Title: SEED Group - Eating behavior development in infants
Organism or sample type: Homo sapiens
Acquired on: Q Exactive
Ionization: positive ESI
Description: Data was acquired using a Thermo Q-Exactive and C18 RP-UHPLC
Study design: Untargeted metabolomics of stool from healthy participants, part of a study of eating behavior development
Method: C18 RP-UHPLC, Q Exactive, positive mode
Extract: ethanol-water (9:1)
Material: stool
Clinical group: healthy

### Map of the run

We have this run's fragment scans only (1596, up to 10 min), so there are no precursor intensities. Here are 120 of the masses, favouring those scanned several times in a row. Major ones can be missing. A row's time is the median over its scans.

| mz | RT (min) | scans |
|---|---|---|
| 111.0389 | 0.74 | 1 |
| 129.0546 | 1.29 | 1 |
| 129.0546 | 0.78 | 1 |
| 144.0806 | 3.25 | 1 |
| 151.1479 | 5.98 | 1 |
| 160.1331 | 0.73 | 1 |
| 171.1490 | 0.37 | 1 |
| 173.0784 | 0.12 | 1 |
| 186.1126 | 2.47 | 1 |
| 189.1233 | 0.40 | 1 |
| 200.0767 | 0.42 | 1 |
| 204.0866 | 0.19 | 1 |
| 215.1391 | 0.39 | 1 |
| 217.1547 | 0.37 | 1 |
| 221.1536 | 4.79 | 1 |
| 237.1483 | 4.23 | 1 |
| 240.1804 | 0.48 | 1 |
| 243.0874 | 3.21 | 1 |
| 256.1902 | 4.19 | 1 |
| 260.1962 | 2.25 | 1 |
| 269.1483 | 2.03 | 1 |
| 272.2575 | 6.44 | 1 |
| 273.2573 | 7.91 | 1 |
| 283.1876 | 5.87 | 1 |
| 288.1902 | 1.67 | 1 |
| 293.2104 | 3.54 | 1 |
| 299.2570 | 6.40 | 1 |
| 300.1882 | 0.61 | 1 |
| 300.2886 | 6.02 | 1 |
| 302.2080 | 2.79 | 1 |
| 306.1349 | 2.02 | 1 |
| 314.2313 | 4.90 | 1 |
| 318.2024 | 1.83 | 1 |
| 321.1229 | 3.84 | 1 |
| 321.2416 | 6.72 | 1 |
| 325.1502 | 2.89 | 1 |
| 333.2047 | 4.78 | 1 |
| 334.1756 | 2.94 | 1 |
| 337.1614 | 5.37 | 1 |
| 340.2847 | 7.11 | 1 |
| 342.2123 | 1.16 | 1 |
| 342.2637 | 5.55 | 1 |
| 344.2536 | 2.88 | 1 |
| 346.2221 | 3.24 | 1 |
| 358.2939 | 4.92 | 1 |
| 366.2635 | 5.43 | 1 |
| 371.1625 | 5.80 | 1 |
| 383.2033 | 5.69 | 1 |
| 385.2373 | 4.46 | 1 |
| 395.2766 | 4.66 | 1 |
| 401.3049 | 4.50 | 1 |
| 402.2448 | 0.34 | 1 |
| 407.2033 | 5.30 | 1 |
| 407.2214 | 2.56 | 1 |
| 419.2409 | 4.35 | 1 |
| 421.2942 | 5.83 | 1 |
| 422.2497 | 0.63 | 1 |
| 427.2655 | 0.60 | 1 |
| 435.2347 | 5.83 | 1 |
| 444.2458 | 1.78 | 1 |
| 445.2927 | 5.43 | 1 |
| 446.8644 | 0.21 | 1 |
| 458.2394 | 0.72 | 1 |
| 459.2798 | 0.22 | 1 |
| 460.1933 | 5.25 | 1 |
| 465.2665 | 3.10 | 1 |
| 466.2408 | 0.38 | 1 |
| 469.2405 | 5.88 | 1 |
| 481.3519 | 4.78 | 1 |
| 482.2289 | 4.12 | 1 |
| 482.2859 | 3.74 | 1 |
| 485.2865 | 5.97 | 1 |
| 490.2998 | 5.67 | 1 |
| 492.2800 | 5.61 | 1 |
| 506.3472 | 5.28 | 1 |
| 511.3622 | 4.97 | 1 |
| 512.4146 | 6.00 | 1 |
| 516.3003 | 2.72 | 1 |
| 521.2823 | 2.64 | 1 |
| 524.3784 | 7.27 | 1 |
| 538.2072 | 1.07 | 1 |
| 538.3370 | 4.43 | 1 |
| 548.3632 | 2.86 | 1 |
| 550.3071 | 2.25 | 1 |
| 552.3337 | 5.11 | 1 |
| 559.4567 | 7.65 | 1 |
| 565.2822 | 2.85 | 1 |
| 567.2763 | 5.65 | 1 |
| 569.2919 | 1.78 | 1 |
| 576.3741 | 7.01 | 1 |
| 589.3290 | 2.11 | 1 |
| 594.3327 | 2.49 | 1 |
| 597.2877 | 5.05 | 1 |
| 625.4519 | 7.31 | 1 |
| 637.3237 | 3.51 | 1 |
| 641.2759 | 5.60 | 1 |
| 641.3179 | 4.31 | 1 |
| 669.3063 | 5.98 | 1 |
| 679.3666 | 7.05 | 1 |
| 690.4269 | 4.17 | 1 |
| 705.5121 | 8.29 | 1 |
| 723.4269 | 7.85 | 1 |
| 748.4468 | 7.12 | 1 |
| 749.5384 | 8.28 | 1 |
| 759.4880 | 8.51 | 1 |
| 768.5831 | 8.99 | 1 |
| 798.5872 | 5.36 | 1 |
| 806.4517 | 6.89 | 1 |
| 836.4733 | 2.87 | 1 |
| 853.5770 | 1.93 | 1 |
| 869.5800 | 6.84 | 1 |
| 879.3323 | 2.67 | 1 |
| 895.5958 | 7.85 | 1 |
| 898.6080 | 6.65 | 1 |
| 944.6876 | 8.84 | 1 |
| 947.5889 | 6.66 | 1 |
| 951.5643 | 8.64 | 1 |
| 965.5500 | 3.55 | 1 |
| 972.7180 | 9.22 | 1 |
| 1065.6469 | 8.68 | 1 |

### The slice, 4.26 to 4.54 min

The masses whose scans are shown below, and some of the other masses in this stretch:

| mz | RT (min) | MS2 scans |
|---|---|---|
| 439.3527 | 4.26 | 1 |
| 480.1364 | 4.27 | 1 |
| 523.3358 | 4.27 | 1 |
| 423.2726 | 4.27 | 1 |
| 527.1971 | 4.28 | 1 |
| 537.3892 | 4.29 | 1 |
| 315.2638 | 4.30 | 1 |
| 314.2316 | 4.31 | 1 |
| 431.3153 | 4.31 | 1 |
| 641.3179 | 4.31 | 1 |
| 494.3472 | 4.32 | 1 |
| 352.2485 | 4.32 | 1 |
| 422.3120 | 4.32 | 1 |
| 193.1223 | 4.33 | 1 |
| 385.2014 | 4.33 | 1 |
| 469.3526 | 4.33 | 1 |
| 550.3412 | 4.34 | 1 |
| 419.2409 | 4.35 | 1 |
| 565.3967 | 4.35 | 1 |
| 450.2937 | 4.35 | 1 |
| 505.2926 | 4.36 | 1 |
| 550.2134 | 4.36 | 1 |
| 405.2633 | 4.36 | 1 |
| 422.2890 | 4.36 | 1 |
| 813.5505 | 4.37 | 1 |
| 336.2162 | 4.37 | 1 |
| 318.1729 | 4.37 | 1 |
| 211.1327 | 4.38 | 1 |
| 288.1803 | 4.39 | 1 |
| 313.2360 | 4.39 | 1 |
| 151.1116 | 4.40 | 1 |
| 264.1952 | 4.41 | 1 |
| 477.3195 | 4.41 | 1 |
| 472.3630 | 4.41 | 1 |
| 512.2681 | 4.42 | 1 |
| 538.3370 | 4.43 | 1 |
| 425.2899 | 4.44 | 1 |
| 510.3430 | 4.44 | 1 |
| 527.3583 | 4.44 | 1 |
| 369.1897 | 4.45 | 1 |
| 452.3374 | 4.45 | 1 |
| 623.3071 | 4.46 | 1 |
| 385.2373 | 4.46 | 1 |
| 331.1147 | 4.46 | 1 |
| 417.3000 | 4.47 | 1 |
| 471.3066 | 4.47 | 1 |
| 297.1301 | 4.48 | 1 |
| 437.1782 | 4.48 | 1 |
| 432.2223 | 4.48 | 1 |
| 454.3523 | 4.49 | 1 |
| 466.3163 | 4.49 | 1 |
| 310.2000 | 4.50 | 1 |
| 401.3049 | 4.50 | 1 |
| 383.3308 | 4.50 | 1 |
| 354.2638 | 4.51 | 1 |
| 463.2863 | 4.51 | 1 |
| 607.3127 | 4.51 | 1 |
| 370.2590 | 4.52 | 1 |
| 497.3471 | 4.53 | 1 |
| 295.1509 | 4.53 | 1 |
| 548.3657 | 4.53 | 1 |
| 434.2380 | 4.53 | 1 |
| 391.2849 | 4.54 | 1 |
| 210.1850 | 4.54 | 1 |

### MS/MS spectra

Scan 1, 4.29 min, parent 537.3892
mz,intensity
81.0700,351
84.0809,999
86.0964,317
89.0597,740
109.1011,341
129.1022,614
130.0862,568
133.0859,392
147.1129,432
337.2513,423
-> Candidate ion formulas, none certain: C30H53N2O6+, score 0.58. Assuming C30H53N2O6+: assigned product ions: 147.1129 C6H15N2O2+, 130.0862 C6H12NO2+, 129.1022 C6H13N2O+, 109.1011 C8H13+, 86.0964 C5H12N+, 84.0809 C5H10N+, 81.0700 C6H9+. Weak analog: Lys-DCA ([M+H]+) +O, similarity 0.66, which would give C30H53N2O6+.

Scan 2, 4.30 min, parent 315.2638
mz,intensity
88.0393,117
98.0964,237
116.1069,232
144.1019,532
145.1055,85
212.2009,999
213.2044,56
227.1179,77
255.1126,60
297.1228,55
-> Ion C17H35N2O3+, likely [M+H]+ of C17H34N2O3; structure open. Confidence 0.79.
Possible structures (probability):
2-[3-(decanoylamino)propyl-dimethylazaniumyl]acetate, CCCCCCCCCC(=O)NCCC[N+](C)(C)CC(=O)[O-] as [M+H]+ (0.21)
carboxymethyl-[3-(decanoylamino)propyl]-dimethylazanium, CCCCCCCCCC(=O)NCCC[N+](C)(C)CC(=O)O as [M]+ (0.03)
something else (0.76)
Peak assignments:
88.0393 C3H6NO2+
98.0964 C6H12N+
116.1069 C6H14NO+ (loss of C11H21NO2)
144.1019 C7H14NO2+ (loss of C10H21NO)
212.2009 C13H26NO+ (loss of C4H9NO2)

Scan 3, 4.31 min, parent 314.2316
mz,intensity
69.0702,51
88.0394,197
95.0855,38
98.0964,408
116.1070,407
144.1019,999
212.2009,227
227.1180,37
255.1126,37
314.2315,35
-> Composition C17H32NO4+; not identified further. Confidence 0.95.
Peak assignments:
69.0702 C5H9+
88.0394 C3H6NO2+
98.0964 C6H12N+
116.1070 C6H14NO+ (loss of C11H18O3)
144.1019 C7H14NO2+ (loss of C10H18O2)
212.2009 C13H26NO+ (loss of C4H6O3)
314.2315 precursor

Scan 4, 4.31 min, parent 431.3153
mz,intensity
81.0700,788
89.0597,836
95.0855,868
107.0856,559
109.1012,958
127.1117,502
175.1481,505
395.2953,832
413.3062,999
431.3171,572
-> Losses from the precursor: H2O to 413.3062, 2 H2O to 395.2953. Low-mass fragments fit 127.1117 C8H15O+, 109.1012 C8H13+, 107.0856 C8H11+, 95.0855 C7H11+, 89.0597 C4H9O2+, 81.0700 C6H9+. Often a marker: 89.0597 (polyethylene glycol unit); isomers are possible.

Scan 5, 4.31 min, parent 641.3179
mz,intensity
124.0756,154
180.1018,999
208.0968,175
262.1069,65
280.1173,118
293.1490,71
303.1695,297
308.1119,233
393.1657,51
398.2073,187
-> Ion formula probably C33H45N4O9+. Another ion of the same compound would help confirm this. Confidence 0.60.
Peak assignments:
124.0756 C7H10NO+
180.1018 C10H14NO2+
208.0968 C11H14NO3+
262.1069 C14H16NO4+
280.1173 C14H18NO5+
293.1490 C15H21N2O4+
303.1695 C17H23N2O3+
308.1119 C15H18NO6+
393.1657 C19H25N2O7+
398.2073 C22H28N3O4+

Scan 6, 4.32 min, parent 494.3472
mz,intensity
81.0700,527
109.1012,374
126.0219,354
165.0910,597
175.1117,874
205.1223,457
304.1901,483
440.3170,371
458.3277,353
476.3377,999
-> Ion formula probably C28H48NO6+. Confidence 0.87.
Peak assignments:
81.0700 C6H9+
109.1012 C8H13+
165.0910 C10H13O2+
175.1117 C12H15O+
205.1223 C13H17O2+
304.1901 C18H26NO3+ (loss of C10H22O3)
440.3170 C28H42NO3+ (loss of 3 H2O)
458.3277 C28H44NO4+ (loss of 2 H2O)
476.3377 C28H46NO5+ (loss of H2O)

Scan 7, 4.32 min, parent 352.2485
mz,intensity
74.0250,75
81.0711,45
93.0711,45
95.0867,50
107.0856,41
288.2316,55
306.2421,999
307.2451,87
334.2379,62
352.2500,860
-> Ion C20H34NO4+, likely [M+H]+ of C20H33NO4; structure open. Confidence 0.77.
Peak assignments:
107.0856 C8H11+
288.2316 C19H30NO+ (loss of CH2O2 + H2O)
306.2421 C19H32NO2+ (loss of CH2O2)
334.2379 C20H32NO3+ (loss of H2O)
352.2500 precursor

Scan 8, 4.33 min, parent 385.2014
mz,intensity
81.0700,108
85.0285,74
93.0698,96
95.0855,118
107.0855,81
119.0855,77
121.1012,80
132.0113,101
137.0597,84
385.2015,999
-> Low-mass fragments fit 119.0855 C9H11+, 107.0855 C8H11+, 95.0855 C7H11+, 93.0698 C7H9+, 85.0285 C4H5O2+, 81.0700 C6H9+.

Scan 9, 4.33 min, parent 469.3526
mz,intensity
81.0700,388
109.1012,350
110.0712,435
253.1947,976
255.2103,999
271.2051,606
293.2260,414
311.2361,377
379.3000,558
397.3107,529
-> Low-mass fragments fit 110.0712 C5H8N3+, 109.1012 C8H13+, 81.0700 C6H9+. Often a marker: 110.0712 (histidine immonium); isomers are possible. Candidate ion formulas, none certain: C28H45N4O2+, score 0.12.

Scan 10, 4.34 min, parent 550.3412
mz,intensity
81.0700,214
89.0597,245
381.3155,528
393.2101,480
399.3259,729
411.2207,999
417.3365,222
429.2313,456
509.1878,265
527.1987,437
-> Ion formula probably C27H52NO8S+. A better scan would help confirm this.

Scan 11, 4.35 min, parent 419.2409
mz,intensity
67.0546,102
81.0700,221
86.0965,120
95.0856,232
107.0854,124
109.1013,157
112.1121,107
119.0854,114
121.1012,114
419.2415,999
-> Low-mass fragments fit 119.0854 C9H11+, 112.1121 C7H14N+, 109.1013 C8H13+, 107.0854 C8H11+, 95.0856 C7H11+, 86.0965 C5H12N+, 81.0700 C6H9+, 67.0546 C5H7+. Often a marker: 86.0965 (leucine or isoleucine immonium); isomers are possible.

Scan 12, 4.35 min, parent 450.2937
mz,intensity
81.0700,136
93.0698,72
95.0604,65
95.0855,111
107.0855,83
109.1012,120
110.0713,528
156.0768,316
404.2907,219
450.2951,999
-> Low-mass fragments fit 110.0713 C5H8N3+, 109.1012 C8H13+, 107.0855 C8H11+, 95.0855 C7H11+, 95.0604 C5H7N2+, 93.0698 C7H9+, 81.0700 C6H9+. Often a marker: 110.0713 (histidine immonium); isomers are possible. Candidate ion formulas, none certain: C24H40N3O5+, score 0.22.

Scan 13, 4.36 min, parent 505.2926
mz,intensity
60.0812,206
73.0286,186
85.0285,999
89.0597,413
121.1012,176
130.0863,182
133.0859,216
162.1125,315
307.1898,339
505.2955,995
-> Ion formula probably C30H42NaO5+. Another ion of the same compound would help confirm this. Confidence 0.66.
Peak assignments:
73.0286 C3H5O2+
85.0285 C4H5O2+
307.1898 C18H27O4+ (loss of C12H15NaO)
505.2955 precursor

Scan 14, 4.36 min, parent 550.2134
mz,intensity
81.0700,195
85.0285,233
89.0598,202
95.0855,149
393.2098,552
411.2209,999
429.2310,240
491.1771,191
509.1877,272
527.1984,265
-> Low-mass fragments fit 95.0855 C7H11+, 89.0598 C4H9O2+, 85.0285 C4H5O2+, 81.0700 C6H9+. Often a marker: 89.0598 (polyethylene glycol unit); isomers are possible.

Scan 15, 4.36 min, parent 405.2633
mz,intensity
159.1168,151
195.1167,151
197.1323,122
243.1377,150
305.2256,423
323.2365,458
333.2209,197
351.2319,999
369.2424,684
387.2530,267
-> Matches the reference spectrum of 3a-7,12-diketo-cholanic-acid. Formula C24H36O5, ion [M+H]+, structure CC(CCC(=O)O)C1CCC2C3C(=O)CC4CC(O)CCC4(C)C3CC(=O)C12C.
Peak assignments:
159.1168 C12H15+
195.1167 C15H15+
197.1323 C15H17+
243.1377 C16H19O2+ (loss of C8H18O3)
305.2256 C23H29+
323.2365 C23H31O+
333.2209 C24H29O+
351.2319 C24H31O2+ (loss of 3 H2O)
369.2424 C24H33O3+ (loss of 2 H2O)
387.2530 C24H35O4+ (loss of H2O)

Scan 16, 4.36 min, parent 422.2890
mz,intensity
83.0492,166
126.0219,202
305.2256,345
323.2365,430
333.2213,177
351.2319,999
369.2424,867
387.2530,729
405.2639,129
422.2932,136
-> Elutes with scan 15, and the two masses fit one molecule, C24H36O5, as [M+H]+ there and [M+NH4]+ here. [M+NH4]+ of C24H36O5; a weak lead is 3a-7,12-diketo-cholanic-acid, CC(CCC(=O)O)C1CCC2C3C(=O)CC4CC(O)CCC4(C)C3CC(=O)C12C or something close to it. Confidence 0.64. Class: Steroids and steroid derivatives.
Possible structures for C24H36O5 [M+NH4]+ (probability):
3a-7,12-diketo-cholanic-acid, CC(CCC(=O)O)C1CCC2C3C(=O)CC4CC(O)CCC4(C)C3CC(=O)C12C (0.33)
3alpha-Hydroxy-1,7-dioxo-5beta-cholan-24-oic Acid, CC(CCC(=O)O)C1CCC2C3C(=O)CC4CC(O)CC(=O)C4(C)C3CCC12C (0.05)
CC(CCC(=O)O)C1CCC2C3CC(=O)C4CC(=O)CCC4(C)C3CC(O)C12C (0.03)
something else (0.59)
Peak assignments:
83.0492 C5H7O+
305.2256 C23H29+
323.2365 C23H31O+
333.2213 C24H29O+
351.2319 C24H31O2+
369.2424 C24H33O3+ (loss of 2 H2O + NH3)
387.2530 C24H35O4+ (loss of H2O + NH3)
405.2639 C24H37O5+ (loss of NH3)
422.2932 precursor

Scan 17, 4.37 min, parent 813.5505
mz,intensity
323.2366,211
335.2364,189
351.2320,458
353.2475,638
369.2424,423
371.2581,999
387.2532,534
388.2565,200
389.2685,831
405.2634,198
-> Composition C48H77O10+; not identified further. Another ion of the same compound would help confirm this. Confidence 0.94.
Peak assignments:
323.2366 C23H31O+
335.2364 C24H31O+
351.2320 C24H31O2+
353.2475 C24H33O2+
369.2424 C24H33O3+
371.2581 C24H35O3+
387.2532 C24H35O4+
389.2685 C24H37O4+
405.2634 C24H37O5+

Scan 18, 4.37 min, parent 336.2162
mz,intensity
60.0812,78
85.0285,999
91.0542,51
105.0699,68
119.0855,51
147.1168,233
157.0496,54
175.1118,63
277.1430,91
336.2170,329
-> Composition C19H30NO4+; not identified further. Confidence 1.00. Class: Fatty Acyls.
Peak assignments:
60.0812 C3H10N+
85.0285 C4H5O2+
91.0542 C7H7+
105.0699 C8H9+
119.0855 C9H11+
147.1168 C11H15+ (loss of C8H15NO4)
157.0496 C7H9O4+ (loss of C12H21N)
175.1118 C12H15O+ (loss of C7H15NO3)
277.1430 C16H21O4+ (loss of C3H9N)
336.2170 precursor

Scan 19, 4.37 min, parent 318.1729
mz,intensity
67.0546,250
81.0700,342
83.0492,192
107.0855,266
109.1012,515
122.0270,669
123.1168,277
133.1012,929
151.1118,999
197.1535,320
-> Ion C15H28NO4S+, likely [M+H]+ of C15H27NO4S; structure open. Confidence 0.97.
Peak assignments:
67.0546 C5H7+
81.0700 C6H9+
83.0492 C5H7O+
107.0855 C8H11+
109.1012 C8H13+
122.0270 C3H8NO2S+ (loss of C12H20O2)
123.1168 C9H15+ (loss of C6H13NO4S)
151.1118 C10H15O+ (loss of C5H13NO3S)
197.1535 C12H21O2+ (loss of C3H7NO2S)

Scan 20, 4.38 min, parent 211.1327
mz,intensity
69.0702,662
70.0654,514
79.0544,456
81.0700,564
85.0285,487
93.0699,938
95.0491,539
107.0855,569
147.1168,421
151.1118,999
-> Losses from the precursor: C2H4O2 to 151.1118, CH2O2 + H2O to 147.1168. Low-mass fragments fit 151.1118 C10H15O+, 147.1168 C11H15+, 107.0855 C8H11+, 95.0491 C6H7O+, 93.0699 C7H9+, 85.0285 C4H5O2+, 81.0700 C6H9+, 79.0544 C6H7+, 69.0702 C5H9+.

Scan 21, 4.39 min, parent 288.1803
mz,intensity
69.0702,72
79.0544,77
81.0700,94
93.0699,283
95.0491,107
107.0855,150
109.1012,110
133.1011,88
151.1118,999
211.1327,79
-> Ion C14H26NO5+, likely [M+NH4]+ of C14H22O5; structure open. Confidence 0.95.
Peak assignments:
69.0702 C5H9+
79.0544 C6H7+
81.0700 C6H9+
93.0699 C7H9+ (loss of C7H17NO5)
95.0491 C6H7O+ (loss of C8H19NO4)
107.0855 C8H11+ (loss of C6H15NO5)
109.1012 C8H13+ (loss of C6H13NO5)
151.1118 C10H15O+ (loss of C4H11NO4)
211.1327 C12H19O3+ (loss of C2H7NO2)

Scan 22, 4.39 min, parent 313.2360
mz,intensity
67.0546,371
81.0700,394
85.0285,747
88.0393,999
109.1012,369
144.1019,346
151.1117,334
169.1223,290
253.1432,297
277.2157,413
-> Ion C18H33O4+, likely [M+H]+ of C18H32O4; structure open. Confidence 0.70.
Peak assignments:
67.0546 C5H7+
81.0700 C6H9+
85.0285 C4H5O2+
109.1012 C8H13+
151.1117 C10H15O+ (loss of C8H18O3)
169.1223 C10H17O2+ (loss of C8H16O2)
277.2157 C18H29O2+ (loss of 2 H2O)

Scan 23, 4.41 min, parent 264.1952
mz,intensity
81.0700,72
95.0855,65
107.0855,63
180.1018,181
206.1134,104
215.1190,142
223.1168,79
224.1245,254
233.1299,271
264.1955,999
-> Ion formula probably C16H26NO2+.

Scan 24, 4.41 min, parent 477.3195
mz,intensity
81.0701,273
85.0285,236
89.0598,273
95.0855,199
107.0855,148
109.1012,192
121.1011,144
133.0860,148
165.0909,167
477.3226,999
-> Low-mass fragments fit 109.1012 C8H13+, 107.0855 C8H11+, 95.0855 C7H11+, 89.0598 C4H9O2+, 85.0285 C4H5O2+, 81.0701 C6H9+. Often a marker: 89.0598 (polyethylene glycol unit); isomers are possible.

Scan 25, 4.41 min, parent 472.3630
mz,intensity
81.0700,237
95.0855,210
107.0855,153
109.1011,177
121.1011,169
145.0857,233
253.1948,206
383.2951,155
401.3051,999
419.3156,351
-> Ion C26H50NO6+, likely [M+NH4]+ of C26H46O6; structure open. Confidence 0.86.
Possible structures for C26H46O6 [M+NH4]+ (probability):
27-Norcholestanehexol, CC(CCC(O)C(O)CO)C1CCC2C3C(O)CC4CC(O)CCC4(C)C3CC(O)C12C (0.44)
something else (0.56)
Peak assignments:
81.0700 C6H9+
95.0855 C7H11+
107.0855 C8H11+
109.1011 C8H13+
145.0857 C7H13O3+
253.1948 C19H25+
383.2951 C26H39O2+
401.3051 C26H41O3+
419.3156 C26H43O4+ (loss of 2 H2O + NH3)

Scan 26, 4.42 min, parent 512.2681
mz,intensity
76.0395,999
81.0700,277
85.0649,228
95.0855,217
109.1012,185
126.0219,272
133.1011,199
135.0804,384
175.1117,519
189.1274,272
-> Ion formula probably C26H42NO7S+. A better scan would help confirm this. Confidence 0.68.
Possible structures (probability):
CC(CCC(=O)NCC(=O)O)C1CCC2C3CC=C4CC(OS(=O)(=O)O)CCC4(C)C3CCC12C as [M+H]+ (0.17)
CC(CCC(=O)NCC(=O)O)C1CCC2C3C(O)CC4CC(OS(=O)(=O)O)CCC4(C)C3CCC12C as [M+H-H2O]+ (0.03)
something else (0.80)
Peak assignments:
76.0395 C2H6NO2+
81.0700 C6H9+
85.0649 C5H9O+
95.0855 C7H11+
109.1012 C8H13+
126.0219 C2H8NO3S+
135.0804 C9H11O+
175.1117 C12H15O+
189.1274 C13H17O+

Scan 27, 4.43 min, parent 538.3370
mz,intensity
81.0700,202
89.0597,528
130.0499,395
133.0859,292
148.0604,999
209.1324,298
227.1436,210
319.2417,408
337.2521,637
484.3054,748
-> [M+H]+ of C29H47NO8. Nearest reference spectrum Glu-CA, CC(CCC(=O)NC(CCC(=O)O)C(=O)O)C1CCC2C3C(O)CC4CC(O)CCC4(C)C3CC(O)C12C; the fit is partial, so an isomer is as likely. Alternative with the same formula: Glu-aMCA (CC(CCC(=O)NC(CCC(=O)O)C(=O)O)C1CCC2C3C(O)C(O)C4CC(O)CCC4(C)C3CCC12C).
Peak assignments:
81.0700 C6H9+
130.0499 C5H8NO3+
148.0604 C5H10NO4+
209.1324 C16H17+
227.1436 C16H19O+
484.3054 C29H42NO5+ (loss of 3 H2O)

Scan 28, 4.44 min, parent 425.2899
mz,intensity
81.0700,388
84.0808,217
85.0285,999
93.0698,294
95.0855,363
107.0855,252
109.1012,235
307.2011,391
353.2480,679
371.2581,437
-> Losses from the precursor: 3 H2O to 371.2581. Low-mass fragments fit 109.1012 C8H13+, 107.0855 C8H11+, 95.0855 C7H11+, 93.0698 C7H9+, 85.0285 C4H5O2+, 84.0808 C5H10N+, 81.0700 C6H9+. Often a marker: 84.0808 (lysine or pipecolate immonium); isomers are possible.

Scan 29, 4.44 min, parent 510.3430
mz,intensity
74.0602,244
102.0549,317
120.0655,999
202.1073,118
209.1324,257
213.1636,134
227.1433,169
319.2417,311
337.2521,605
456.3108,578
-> Neutral formula C28H47NO7 ([M+H]+); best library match Thr-CA, SMILES CC(O)C(NC(=O)CCC(C)C1CCC2C3C(O)CC4CC(O)CCC4(C)C3CC(O)C12C)C(=O)O. Alternative with the same formula: Thr-bMCA (CC(O)C(NC(=O)CCC(C)C1CCC2C3C(O)C(O)C4CC(O)CCC4(C)C3CCC12C)C(=O)O).
Peak assignments:
102.0549 C4H8NO2+
120.0655 C4H10NO3+
202.1073 C9H16NO4+
209.1324 C16H17+
213.1636 C16H21+
227.1433 C16H19O+
456.3108 C28H42NO4+ (loss of 3 H2O)

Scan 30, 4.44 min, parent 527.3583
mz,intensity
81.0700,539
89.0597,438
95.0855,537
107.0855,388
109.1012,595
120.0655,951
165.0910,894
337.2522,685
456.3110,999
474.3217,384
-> Ion formula probably C30H47N4O4+. Another ion of the same compound would help confirm this. Confidence 0.79.
Peak assignments:
81.0700 C6H9+
95.0855 C7H11+
107.0855 C8H11+
109.1012 C8H13+
120.0655 C4H10NO3+
165.0910 C10H13O2+
337.2522 C24H33O+ (loss of C6H14N4O3)
456.3110 C28H42NO4+ (loss of C2H5N3)
474.3217 C26H42N4O4+•

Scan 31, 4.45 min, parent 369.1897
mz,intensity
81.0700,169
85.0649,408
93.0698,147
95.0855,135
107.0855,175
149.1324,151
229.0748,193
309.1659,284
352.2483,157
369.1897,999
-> Low-mass fragments fit 149.1324 C11H17+, 107.0855 C8H11+, 95.0855 C7H11+, 93.0698 C7H9+, 85.0649 C5H9O+, 81.0700 C6H9+.

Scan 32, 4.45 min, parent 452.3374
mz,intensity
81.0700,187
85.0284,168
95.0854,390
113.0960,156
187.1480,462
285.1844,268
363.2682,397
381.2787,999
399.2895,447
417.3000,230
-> Composition C26H46NO5+; not identified further. Confidence 1.00.
Peak assignments:
81.0700 C6H9+
85.0284 C4H5O2+
95.0854 C7H11+
113.0960 C7H13O+
187.1480 C14H19+
363.2682 C26H35O+
381.2787 C26H37O2+
399.2895 C26H39O3+ (loss of 2 H2O + NH3)
417.3000 C26H41O4+ (loss of H2O + NH3)

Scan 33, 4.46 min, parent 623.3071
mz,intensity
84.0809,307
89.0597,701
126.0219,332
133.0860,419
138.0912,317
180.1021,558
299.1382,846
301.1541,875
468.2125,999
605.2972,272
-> Ion C33H43N4O8+, likely [M+H]+ of C33H42N4O8; structure open. Confidence 0.89. Class: Tetrapyrroles and derivatives.
Peak assignments:
84.0809 C5H10N+
138.0912 C8H12NO+
180.1021 C10H14NO2+
299.1382 C17H19N2O3+
301.1541 C17H21N2O3+
468.2125 C25H30N3O6+ (loss of C8H13NO2)
605.2972 C33H41N4O7+ (loss of H2O)

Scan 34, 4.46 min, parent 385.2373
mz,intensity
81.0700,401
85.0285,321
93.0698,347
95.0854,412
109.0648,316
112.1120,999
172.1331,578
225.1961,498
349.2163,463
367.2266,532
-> Losses from the precursor: H2O to 367.2266, 2 H2O to 349.2163. Low-mass fragments fit 112.1120 C7H14N+, 109.0648 C7H9O+, 95.0854 C7H11+, 93.0698 C7H9+, 85.0285 C4H5O2+, 81.0700 C6H9+.

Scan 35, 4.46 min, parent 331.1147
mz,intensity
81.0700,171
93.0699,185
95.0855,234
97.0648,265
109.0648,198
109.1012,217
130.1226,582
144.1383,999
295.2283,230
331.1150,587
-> Ion formula probably C16H20NaO6+. Confidence 0.86.
Peak assignments:
81.0700 C6H9+
93.0699 C7H9+
95.0855 C7H11+
97.0648 C6H9O+
109.0648 C7H9O+
109.1012 C8H13+
331.1150 precursor

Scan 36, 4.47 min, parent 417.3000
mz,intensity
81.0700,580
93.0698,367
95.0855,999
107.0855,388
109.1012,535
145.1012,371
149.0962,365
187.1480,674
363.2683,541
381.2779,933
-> Composition C26H41O4+; not identified further. Confidence 1.00.
Peak assignments:
81.0700 C6H9+
93.0698 C7H9+
95.0855 C7H11+
107.0855 C8H11+
109.1012 C8H13+
145.1012 C11H13+
149.0962 C10H13O+
187.1480 C14H19+
363.2683 C26H35O+ (loss of 3 H2O)
381.2779 C26H37O2+ (loss of 2 H2O)

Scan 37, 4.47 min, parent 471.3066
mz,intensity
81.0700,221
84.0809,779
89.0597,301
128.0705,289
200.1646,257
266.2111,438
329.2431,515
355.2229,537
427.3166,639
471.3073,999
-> Losses from the precursor: CO2 to 427.3166. Low-mass fragments fit 89.0597 C4H9O2+, 84.0809 C5H10N+, 81.0700 C6H9+. Often a marker: 89.0597 (polyethylene glycol unit), 84.0809 (lysine or pipecolate immonium); isomers are possible. Candidate ion formulas, none certain: C24H43N2O7+, score 0.32.

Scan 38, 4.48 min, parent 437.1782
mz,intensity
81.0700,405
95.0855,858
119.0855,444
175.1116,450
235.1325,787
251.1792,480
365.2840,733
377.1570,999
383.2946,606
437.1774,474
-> Ion C20H30NaO9+, likely [M+Na]+ of C20H30O9; structure open. Confidence 0.99.
Peak assignments:
81.0700 C6H9+
95.0855 C7H11+
119.0855 C9H11+
175.1116 C12H15O+
235.1325 C14H19O3+
251.1792 C19H23+
377.1570 C18H26NaO7+ (loss of C2H4O2)
437.1774 precursor

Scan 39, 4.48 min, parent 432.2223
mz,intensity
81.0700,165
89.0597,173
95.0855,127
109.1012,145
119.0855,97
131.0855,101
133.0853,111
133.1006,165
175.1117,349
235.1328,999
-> Appears at about the same time as scan 38, and the two masses fit one molecule, C20H30O9, as [M+Na]+ there and [M+NH4]+ here. That would make the ion C20H34NO9+.
Peak assignments:
81.0700 C6H9+
89.0597 C4H9O2+
95.0855 C7H11+
109.1012 C8H13+
119.0855 C9H11+
131.0855 C10H11+
175.1117 C12H15O+
235.1328 C14H19O3+ (loss of C6H15NO6)

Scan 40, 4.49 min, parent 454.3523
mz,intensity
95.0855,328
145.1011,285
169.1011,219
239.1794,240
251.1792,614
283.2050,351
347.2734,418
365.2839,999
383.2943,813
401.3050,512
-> Ion C26H48NO5+, likely [M+NH4]+ of C26H44O5; structure open. Confidence 0.90.
Peak assignments:
95.0855 C7H11+
145.1011 C11H13+
169.1011 C13H13+
239.1794 C18H23+
365.2839 C26H37O+
383.2943 C26H39O2+
401.3050 C26H41O3+ (loss of 2 H2O + NH3)

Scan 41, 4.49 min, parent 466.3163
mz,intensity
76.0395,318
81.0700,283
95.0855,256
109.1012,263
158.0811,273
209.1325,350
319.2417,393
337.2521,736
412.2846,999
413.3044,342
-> Level 3: C26H43NO6 | [M+H]+ | glycocholic acid or isomer | CC(CCC(=O)NCC(=O)O)C1CCC2C3C(O)CC4CC(O)CCC4(C)C3CC(O)C12C.
Peak assignments:
76.0395 C2H6NO2+
81.0700 C6H9+
95.0855 C7H11+
109.1012 C8H13+
158.0811 C7H12NO3+
209.1325 C16H17+
319.2417 C24H31+
337.2521 C24H33O+
412.2846 C26H38NO3+ (loss of 3 H2O)

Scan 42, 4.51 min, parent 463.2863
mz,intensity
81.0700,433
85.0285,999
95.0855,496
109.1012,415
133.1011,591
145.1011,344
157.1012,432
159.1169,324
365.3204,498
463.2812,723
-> Low-mass fragments fit 159.1169 C12H15+, 157.1012 C12H13+, 145.1011 C11H13+, 109.1012 C8H13+, 95.0855 C7H11+, 85.0285 C4H5O2+, 81.0700 C6H9+.

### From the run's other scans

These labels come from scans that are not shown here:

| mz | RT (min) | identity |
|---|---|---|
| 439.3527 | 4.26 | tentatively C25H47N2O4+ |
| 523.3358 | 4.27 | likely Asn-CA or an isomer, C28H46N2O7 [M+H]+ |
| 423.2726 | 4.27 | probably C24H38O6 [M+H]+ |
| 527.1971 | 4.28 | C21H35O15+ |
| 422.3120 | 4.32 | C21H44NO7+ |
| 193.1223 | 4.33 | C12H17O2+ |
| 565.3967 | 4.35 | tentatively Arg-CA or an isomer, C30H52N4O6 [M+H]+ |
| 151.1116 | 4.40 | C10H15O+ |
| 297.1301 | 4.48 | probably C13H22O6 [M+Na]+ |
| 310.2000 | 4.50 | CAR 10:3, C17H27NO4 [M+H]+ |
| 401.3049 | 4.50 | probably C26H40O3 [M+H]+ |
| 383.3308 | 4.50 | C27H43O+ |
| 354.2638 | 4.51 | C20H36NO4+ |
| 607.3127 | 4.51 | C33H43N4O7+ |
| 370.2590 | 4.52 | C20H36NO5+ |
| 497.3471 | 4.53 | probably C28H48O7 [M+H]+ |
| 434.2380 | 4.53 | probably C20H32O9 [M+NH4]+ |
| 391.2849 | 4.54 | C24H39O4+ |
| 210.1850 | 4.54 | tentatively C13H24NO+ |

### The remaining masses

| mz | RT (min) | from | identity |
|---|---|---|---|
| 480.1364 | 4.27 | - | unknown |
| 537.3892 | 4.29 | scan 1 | unknown |
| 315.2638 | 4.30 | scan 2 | probably C17H34N2O3 [M+H]+ |
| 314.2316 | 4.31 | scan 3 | C17H32NO4+ |
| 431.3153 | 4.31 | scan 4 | unknown |
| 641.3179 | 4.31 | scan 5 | tentatively C33H45N4O9+ |
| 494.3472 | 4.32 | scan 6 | tentatively C28H48NO6+ |
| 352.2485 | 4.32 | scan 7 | probably C20H33NO4 [M+H]+ |
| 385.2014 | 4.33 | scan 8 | unknown |
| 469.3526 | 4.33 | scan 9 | unknown |
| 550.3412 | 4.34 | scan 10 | tentatively C27H52NO8S+ |
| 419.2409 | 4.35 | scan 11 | unknown |
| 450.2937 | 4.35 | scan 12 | unknown |
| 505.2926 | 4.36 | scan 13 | tentatively C30H42NaO5+ |
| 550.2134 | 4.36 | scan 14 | unknown |
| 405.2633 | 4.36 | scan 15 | putatively 3a-7,12-diketo-cholanic-acid, C24H36O5 [M+H]+ |
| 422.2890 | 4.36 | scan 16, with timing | probably [M+NH4]+ of the molecule that gives 405.2633 (putatively 3a-7,12-diketo-cholanic-acid) |
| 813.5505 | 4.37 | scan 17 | probably C48H77O10+ |
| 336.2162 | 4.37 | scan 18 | C19H30NO4+ |
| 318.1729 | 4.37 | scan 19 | probably C15H27NO4S [M+H]+ |
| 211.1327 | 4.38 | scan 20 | unknown |
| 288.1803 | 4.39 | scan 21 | probably C14H22O5 [M+NH4]+ |
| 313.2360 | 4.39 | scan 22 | probably C18H32O4 [M+H]+ |
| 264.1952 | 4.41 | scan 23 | tentatively C16H26NO2+ |
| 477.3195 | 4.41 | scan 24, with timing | probably [M+Na]+ of the molecule that gives 472.3630 (C26H46O6) |
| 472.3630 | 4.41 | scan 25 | probably C26H46O6 [M+NH4]+ |
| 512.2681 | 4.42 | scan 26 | tentatively C26H42NO7S+ |
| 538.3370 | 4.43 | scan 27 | tentatively Glu-CA or an isomer, C29H47NO8 [M+H]+ |
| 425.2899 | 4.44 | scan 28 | unknown |
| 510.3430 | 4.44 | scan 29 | putatively Thr-CA or an isomer, C28H47NO7 [M+H]+ |
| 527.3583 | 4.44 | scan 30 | tentatively C30H47N4O4+ |
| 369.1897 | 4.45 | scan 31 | unknown |
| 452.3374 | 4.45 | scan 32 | C26H46NO5+ |
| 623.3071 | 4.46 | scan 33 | probably C33H42N4O8 [M+H]+ |
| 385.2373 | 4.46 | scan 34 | unknown |
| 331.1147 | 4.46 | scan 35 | tentatively C16H20NaO6+ |
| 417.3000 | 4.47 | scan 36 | C26H41O4+ |
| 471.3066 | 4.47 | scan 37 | unknown |
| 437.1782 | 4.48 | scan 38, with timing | probably [M+Na]+ of the molecule that gives 432.2223 (C20H30O9) |
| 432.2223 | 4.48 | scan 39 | probably C20H30O9 [M+NH4]+ |
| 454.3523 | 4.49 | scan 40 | probably C26H44O5 [M+NH4]+ |
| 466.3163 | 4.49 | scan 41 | tentatively glycocholic acid or an isomer, C26H43NO6 [M+H]+ |
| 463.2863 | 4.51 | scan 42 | unknown |
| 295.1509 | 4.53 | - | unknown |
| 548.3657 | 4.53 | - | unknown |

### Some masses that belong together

- At 4.36 min, 2 masses probably come from one molecule, putatively 3a-7,12-diketo-cholanic-acid (C24H36O5): 405.2633 [M+H]+ and 422.2890 [M+NH4]+.
- At 4.41 min, 2 masses probably come from one molecule, C26H46O6: 472.3630 [M+NH4]+ and 477.3195 [M+Na]+.
- At 4.48 min, 2 masses probably come from one molecule, C20H30O9: 432.2223 [M+NH4]+ and 437.1782 [M+Na]+.